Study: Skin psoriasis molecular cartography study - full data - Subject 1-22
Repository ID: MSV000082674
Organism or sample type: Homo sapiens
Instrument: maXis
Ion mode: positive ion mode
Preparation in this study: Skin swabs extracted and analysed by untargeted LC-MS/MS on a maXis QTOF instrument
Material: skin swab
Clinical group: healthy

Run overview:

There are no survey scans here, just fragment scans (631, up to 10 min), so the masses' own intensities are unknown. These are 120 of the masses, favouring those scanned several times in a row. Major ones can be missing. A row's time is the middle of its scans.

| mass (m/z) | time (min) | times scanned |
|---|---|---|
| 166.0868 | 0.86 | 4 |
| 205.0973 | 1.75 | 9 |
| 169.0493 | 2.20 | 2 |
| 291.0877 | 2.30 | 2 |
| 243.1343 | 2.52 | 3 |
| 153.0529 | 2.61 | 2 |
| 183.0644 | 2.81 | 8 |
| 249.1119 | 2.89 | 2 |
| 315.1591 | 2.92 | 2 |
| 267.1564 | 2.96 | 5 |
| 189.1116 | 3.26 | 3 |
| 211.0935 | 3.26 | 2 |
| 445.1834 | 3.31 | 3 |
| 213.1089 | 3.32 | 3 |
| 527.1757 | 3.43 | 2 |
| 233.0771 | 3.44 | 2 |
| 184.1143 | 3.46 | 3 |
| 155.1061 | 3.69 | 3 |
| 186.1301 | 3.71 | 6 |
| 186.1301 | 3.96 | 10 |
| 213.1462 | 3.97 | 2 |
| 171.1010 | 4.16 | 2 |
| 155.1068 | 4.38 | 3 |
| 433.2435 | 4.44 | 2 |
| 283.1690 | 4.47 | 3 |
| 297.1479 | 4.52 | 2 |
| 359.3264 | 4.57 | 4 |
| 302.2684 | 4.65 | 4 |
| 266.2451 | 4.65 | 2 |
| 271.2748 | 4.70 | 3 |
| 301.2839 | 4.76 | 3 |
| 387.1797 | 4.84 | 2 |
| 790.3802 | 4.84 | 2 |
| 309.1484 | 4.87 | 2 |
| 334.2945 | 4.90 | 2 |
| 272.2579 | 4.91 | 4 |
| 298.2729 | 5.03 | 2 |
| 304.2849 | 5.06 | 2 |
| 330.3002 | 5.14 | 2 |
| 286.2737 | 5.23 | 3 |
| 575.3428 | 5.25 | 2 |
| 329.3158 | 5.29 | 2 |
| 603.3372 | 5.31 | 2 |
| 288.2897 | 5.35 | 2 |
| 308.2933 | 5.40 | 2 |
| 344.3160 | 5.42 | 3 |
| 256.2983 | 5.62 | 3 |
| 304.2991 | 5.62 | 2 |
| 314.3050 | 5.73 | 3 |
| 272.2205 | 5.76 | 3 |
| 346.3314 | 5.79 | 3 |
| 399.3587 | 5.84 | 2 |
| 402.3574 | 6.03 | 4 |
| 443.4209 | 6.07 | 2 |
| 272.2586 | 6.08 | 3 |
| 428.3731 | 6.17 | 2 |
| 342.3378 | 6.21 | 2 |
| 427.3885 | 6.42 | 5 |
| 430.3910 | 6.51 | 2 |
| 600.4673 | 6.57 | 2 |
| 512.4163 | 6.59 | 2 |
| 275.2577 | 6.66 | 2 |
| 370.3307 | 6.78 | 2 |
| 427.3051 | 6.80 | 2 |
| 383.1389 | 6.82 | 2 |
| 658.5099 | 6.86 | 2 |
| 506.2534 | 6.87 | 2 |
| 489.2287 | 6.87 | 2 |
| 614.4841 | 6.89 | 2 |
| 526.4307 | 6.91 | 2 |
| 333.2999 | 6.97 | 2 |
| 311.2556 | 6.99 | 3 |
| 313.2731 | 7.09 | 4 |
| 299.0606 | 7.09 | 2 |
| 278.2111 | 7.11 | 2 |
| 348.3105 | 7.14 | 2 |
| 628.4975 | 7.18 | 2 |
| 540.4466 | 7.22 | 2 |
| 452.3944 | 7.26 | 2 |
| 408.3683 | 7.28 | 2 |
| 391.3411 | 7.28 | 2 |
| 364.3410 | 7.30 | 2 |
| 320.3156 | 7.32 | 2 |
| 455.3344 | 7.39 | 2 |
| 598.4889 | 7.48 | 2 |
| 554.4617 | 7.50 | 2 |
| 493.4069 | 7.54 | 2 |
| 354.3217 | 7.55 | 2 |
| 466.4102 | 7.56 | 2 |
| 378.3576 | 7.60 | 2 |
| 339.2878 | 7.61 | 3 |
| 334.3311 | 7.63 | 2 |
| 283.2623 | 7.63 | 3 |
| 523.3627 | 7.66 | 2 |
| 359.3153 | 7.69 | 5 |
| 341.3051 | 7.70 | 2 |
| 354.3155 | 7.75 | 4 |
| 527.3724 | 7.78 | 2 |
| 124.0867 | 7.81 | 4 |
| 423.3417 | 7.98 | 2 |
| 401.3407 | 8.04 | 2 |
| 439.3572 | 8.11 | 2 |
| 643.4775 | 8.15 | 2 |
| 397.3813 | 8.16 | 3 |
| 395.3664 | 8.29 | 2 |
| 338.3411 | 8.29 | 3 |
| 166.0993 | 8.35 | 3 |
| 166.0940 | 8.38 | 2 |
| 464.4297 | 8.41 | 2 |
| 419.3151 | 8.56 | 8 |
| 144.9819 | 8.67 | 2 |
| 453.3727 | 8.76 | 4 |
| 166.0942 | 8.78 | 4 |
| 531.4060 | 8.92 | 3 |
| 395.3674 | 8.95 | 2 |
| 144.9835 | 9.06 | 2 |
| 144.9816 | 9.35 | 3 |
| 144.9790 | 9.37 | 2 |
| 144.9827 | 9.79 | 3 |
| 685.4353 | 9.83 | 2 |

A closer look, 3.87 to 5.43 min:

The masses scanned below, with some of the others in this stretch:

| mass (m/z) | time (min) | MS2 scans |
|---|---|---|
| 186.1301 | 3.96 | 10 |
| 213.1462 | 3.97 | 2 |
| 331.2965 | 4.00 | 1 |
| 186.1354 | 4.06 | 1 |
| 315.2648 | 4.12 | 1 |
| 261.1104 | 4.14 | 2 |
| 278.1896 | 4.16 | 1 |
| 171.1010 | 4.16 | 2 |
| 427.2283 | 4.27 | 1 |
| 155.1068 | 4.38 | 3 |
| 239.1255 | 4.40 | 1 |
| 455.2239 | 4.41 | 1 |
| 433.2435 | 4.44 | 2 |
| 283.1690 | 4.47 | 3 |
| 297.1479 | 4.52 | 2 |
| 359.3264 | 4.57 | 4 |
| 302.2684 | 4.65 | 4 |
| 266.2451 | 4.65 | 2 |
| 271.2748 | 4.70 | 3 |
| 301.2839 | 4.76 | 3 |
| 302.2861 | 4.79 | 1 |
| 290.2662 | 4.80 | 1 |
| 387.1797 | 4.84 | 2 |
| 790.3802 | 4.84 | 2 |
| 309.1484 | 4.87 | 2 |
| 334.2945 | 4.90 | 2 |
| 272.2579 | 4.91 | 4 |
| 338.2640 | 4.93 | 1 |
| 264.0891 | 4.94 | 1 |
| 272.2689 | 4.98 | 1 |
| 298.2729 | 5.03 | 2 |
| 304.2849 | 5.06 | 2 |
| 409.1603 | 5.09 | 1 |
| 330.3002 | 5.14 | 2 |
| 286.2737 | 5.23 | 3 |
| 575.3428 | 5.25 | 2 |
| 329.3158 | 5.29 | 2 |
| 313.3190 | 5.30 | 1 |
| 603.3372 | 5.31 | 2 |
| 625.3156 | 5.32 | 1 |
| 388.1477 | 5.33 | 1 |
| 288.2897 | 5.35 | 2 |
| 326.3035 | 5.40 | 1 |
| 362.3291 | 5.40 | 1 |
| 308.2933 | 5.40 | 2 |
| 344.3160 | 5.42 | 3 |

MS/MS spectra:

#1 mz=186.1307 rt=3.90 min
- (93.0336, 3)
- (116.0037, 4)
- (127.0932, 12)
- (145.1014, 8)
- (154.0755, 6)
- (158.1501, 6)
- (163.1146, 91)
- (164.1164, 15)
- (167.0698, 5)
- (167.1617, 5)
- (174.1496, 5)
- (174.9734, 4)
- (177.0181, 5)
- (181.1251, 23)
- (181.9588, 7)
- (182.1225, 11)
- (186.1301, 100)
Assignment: Not annotated.

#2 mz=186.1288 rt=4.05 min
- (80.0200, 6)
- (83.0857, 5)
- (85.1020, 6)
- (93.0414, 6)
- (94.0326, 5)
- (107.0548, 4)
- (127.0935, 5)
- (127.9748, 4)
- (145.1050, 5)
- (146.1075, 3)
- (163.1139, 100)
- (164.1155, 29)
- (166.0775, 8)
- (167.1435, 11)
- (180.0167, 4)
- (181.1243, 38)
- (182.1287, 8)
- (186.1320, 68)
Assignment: Unknown.

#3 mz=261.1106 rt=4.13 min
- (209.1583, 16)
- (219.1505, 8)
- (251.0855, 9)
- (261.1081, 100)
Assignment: Best ion formula, uncertain: C13H18NaO4+. This scan alone may not settle the call.

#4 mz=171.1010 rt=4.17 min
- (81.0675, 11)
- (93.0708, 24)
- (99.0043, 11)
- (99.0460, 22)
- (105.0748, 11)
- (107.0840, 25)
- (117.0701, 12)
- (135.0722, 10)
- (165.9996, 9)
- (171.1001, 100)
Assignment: C9H15O3+; most likely C9H14O3 as [M+H]+. No structure assigned.

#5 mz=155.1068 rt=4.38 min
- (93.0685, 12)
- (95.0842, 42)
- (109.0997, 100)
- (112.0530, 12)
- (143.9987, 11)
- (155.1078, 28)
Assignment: Ion formula C9H15O2+; adduct and structure open. This scan alone may not settle the call.

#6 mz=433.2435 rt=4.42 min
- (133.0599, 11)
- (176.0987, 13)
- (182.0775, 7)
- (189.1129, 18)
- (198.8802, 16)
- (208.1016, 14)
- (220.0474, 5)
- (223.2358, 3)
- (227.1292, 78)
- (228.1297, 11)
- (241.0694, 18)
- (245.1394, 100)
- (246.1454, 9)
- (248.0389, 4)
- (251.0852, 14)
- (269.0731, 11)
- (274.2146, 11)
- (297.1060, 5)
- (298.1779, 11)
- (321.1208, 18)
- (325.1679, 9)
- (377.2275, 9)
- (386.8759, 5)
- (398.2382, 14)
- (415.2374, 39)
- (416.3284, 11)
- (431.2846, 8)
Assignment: Best ion formula, uncertain: C21H37O9+.
Peak assignments: m/z 298.1779 C16H26O5+•; m/z 245.1394 C12H21O5+; m/z 227.1292 C12H19O4+; m/z 189.1129 C9H17O4+

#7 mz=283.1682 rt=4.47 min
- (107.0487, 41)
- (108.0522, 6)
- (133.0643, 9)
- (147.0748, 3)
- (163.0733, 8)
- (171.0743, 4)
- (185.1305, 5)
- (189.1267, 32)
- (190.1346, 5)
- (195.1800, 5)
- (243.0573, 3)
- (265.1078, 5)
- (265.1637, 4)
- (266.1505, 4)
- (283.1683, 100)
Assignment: C19H23O2+; most likely C19H22O2 as [M+H]+. No structure assigned. This scan alone may not settle the call. Estimated probability 0.76.
Peak assignments: m/z 283.1683 C19H23O2+ precursor; m/z 190.1346 C13H18O+•; m/z 189.1267 C13H17O+ (C6H6O lost); m/z 133.0643 C9H9O+; m/z 107.0487 C7H7O+

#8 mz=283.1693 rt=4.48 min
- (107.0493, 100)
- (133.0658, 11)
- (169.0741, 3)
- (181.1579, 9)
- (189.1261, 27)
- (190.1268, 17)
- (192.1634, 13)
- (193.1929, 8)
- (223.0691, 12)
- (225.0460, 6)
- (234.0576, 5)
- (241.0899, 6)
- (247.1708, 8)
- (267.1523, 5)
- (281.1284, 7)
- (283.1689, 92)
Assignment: C19H23O2+; most likely C19H22O2 as [M+H]+. No structure assigned. This scan alone may not settle the call. Estimated probability 0.76.
Peak assignments: m/z 283.1689 C19H23O2+ precursor; m/z 189.1261 C13H17O+ (C6H6O lost); m/z 133.0658 C9H9O+; m/z 107.0493 C7H7O+

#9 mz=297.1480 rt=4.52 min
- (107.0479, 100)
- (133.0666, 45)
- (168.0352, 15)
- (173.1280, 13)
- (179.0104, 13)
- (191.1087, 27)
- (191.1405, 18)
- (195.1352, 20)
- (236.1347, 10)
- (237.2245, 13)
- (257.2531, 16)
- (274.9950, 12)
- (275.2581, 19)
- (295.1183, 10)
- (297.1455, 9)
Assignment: C19H21O3+; most likely C19H20O3 as [M+H]+. No structure assigned. Much of the strong signal is not assigned to this ion.

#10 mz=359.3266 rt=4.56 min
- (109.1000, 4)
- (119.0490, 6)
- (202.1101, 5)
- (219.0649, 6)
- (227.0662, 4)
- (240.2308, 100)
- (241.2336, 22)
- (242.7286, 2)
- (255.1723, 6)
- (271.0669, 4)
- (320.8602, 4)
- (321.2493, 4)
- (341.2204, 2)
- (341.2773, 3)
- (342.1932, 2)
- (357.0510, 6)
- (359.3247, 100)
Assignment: Tentatively CCCCCCCCCCCC(=O)NCCC[N+](C)(C)CC(O)CO or a related isomer (C20H43N2O3, [M]+). This scan alone may not settle the call. Estimated probability 0.69.
Peak assignments: m/z 359.3247 C20H43N2O3+ precursor; m/z 240.2308 C15H30NO+; m/z 119.0490 C8H7O+; m/z 109.1000 C8H13+

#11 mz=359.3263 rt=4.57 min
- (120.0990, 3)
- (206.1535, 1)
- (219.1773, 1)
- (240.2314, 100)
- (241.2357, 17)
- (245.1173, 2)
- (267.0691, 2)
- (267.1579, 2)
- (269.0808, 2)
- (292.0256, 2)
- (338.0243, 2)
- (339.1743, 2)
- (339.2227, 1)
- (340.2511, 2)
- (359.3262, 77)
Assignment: Likely CCCCCCCCCCCC(=O)NCCC[N+](C)(C)CC(O)CO or a close isomer (C20H43N2O3, [M]+). This scan alone may not settle the call. Estimated probability 0.71.
Peak assignments: m/z 359.3262 C20H43N2O3+ precursor; m/z 240.2314 C15H30NO+

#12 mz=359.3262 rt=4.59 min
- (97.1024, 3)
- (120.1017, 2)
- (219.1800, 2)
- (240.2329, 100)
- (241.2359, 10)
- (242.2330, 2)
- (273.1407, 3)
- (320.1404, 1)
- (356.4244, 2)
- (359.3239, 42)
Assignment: Best ion formula, uncertain: C20H43N2O3+. This scan alone may not settle the call. Estimated probability 0.79.
Peak assignments: m/z 359.3239 C20H43N2O3+ precursor; m/z 240.2329 C15H30NO+

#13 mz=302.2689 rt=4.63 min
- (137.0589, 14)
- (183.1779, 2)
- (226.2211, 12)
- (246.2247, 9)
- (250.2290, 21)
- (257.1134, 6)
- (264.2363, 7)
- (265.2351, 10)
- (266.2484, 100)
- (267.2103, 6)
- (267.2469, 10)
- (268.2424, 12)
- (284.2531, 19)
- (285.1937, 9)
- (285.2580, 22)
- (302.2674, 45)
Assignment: Best ion formula, uncertain: C17H36NO3+. This scan alone may not settle the call. Estimated probability 0.89.
Peak assignments: m/z 302.2674 C17H36NO3+ precursor; m/z 266.2484 C17H32NO+ (2 H2O lost)
Chance of each structure for C17H35NO3 [M+H]+: 2-dodecyl-5-(hydroxymethyl)pyrrolidine-3,4-diol, CCCCCCCCCCCCC1NC(CO)C(O)C1O 0.04; 2-(hydroxymethyl)-6-undecylpiperidine-3,4-diol, CCCCCCCCCCCC1CC(O)C(O)C(CO)N1 0.04; 2-dodecylpiperidine-3,4,5-triol, CCCCCCCCCCCCC1NCC(O)C(O)C1O 0.04; 2-(1-hydroxytridecyl)pyrrolidine-3,4-diol, CCCCCCCCCCCCC(O)C1NCC(O)C1O 0.03; none of these 0.85

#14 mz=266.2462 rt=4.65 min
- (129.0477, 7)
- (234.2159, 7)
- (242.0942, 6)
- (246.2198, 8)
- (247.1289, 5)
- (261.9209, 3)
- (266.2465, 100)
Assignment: Ion formula C17H32NO+; adduct and structure open. This scan alone may not settle the call.

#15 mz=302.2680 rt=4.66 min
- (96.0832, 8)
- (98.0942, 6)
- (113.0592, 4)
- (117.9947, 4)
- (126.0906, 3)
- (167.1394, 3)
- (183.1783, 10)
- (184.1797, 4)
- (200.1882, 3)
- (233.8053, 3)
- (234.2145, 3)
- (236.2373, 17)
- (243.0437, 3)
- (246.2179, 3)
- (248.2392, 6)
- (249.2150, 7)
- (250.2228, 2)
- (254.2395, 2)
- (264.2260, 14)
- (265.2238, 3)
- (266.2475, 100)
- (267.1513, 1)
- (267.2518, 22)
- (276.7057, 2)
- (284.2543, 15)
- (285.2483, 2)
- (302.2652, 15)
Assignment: Best ion formula, uncertain: C17H36NO3+. This scan alone may not settle the call. Estimated probability 0.87.
Peak assignments: m/z 302.2652 C17H36NO3+ precursor; m/z 266.2475 C17H32NO+ (2 H2O lost); m/z 236.2373 C16H30N+

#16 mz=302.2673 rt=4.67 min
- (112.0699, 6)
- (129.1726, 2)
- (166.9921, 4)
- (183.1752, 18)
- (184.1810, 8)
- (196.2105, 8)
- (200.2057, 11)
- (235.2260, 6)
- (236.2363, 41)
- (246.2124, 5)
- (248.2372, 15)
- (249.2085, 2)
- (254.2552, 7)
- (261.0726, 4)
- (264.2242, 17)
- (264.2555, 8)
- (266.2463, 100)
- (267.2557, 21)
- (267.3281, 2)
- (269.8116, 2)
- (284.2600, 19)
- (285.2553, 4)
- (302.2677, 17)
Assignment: Tentatively the lipid SPB 17:1;O3 (C17H35NO3, [M+H]+). Estimated probability 0.64.
Peak assignments: m/z 302.2677 C17H36NO3+ precursor; m/z 284.2600 C17H34NO2+ (H2O lost); m/z 266.2463 C17H32NO+ (2 H2O lost); m/z 248.2372 C17H30N+ (3 H2O lost); m/z 236.2363 C16H30N+; m/z 183.1752 C12H23O+

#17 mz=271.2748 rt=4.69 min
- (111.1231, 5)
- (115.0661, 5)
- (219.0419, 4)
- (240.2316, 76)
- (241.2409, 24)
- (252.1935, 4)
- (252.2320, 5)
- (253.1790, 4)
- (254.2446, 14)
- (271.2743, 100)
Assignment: Tentatively putrescine-C12:0, CCCCCCCCCCCC(=O)NCCCCN or a related isomer (C16H34N2O, [M+H]+). This scan alone may not settle the call. Estimated probability 0.69.
Peak assignments: m/z 271.2743 C16H35N2O+ precursor; m/z 240.2316 C15H30NO+ (CH5N lost)

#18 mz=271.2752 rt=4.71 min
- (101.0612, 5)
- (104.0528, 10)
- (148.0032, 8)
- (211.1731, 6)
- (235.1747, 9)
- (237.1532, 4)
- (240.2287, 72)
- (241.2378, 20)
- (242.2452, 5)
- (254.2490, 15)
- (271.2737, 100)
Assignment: Best ion formula, uncertain: C16H35N2O+. This scan alone may not settle the call.

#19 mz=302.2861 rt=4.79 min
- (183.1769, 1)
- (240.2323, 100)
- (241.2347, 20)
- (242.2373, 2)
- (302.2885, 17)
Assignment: C17H37N2O2+; most likely C17H36N2O2 as [M+H]+. No structure assigned. What was isolated is the M+1 isotope of that ion. Estimated probability 0.89.

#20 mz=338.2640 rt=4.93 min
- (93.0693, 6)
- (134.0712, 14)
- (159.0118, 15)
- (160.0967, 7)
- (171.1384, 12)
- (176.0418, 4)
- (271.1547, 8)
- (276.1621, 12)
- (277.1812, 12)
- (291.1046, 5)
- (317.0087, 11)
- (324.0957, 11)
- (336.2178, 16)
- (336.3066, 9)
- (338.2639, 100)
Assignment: Best ion formula, uncertain: C18H37NNaO3+. Another ion of the same compound would help confirm this.

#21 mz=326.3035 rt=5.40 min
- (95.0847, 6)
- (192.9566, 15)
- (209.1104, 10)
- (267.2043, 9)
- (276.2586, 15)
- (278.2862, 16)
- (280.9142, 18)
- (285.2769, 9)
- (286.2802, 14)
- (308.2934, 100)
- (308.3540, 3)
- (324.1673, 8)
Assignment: Ion formula C20H40NO2+; adduct and structure open. Estimated probability 0.94.
Peak assignments: m/z 308.2934 C20H38NO+ (H2O lost); m/z 285.2769 C18H37O2+ (C2H3N lost); m/z 95.0847 C7H11+

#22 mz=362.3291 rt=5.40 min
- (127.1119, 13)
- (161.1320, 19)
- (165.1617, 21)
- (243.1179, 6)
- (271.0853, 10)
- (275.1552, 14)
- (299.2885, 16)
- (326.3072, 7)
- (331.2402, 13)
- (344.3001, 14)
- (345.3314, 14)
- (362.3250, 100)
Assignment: Best ion formula, uncertain: C20H44NO4+. This scan alone may not settle the call.

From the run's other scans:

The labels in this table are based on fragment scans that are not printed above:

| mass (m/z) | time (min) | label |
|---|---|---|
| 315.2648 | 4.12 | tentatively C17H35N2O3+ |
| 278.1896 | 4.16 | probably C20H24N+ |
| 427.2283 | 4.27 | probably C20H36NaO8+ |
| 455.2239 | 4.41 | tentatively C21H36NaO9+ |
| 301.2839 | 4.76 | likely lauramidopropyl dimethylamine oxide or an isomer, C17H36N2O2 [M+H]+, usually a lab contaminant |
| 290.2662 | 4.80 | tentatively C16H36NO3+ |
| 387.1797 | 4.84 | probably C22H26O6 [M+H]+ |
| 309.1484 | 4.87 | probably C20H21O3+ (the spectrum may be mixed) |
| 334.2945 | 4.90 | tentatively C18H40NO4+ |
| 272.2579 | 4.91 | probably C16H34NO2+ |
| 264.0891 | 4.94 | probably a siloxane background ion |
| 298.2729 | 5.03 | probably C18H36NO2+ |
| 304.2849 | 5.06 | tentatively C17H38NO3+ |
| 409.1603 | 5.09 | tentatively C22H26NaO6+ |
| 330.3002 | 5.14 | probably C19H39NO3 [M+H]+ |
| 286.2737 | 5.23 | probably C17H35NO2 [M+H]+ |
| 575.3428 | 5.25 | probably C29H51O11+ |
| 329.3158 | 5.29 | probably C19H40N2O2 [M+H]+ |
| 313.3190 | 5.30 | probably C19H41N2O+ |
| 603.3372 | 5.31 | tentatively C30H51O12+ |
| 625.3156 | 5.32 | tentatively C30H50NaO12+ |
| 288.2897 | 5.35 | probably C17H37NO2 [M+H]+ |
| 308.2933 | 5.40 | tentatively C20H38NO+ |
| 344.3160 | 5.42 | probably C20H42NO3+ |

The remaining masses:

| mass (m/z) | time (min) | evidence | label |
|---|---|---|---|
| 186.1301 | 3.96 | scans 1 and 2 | unknown |
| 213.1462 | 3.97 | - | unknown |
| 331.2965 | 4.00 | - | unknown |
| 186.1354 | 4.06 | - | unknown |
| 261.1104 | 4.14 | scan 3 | tentatively C13H18NaO4+ |
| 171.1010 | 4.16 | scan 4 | probably C9H14O3 [M+H]+ |
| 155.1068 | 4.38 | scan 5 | probably C9H15O2+ |
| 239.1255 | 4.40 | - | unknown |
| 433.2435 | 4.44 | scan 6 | tentatively C21H37O9+ |
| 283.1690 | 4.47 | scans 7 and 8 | probably C19H22O2 [M+H]+ |
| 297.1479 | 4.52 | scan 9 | probably C19H20O3 [M+H]+ (the spectrum may be mixed) |
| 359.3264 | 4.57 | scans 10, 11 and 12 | likely CCCCCCCCCCCC(=O)NCCC[N+](C)(C)CC(O)CO or an isomer, C20H43N2O3 [M]+, usually a lab contaminant |
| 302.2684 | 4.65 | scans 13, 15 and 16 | tentatively SPB 17:1;O3, C17H35NO3 [M+H]+ |
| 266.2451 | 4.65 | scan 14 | probably C17H32NO+ |
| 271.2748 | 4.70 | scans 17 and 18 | tentatively putrescine-C12:0 or an isomer, C16H34N2O [M+H]+ |
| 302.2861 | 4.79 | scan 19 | perhaps an isotope peak of C17H37N2O2+ |
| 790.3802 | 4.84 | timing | probably [2M+NH4]+ of the molecule that gives 387.1797 (C22H26O6) |
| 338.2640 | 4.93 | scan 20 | tentatively C18H37NNaO3+ |
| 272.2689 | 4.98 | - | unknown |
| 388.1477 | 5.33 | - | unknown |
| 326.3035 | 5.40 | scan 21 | C20H40NO2+ |
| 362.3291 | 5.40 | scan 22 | tentatively C20H44NO4+ |

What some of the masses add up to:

- At 4.84 min, 2 masses probably come from one molecule, C22H26O6: 387.1797 [M+H]+ and 790.3802 [2M+NH4]+.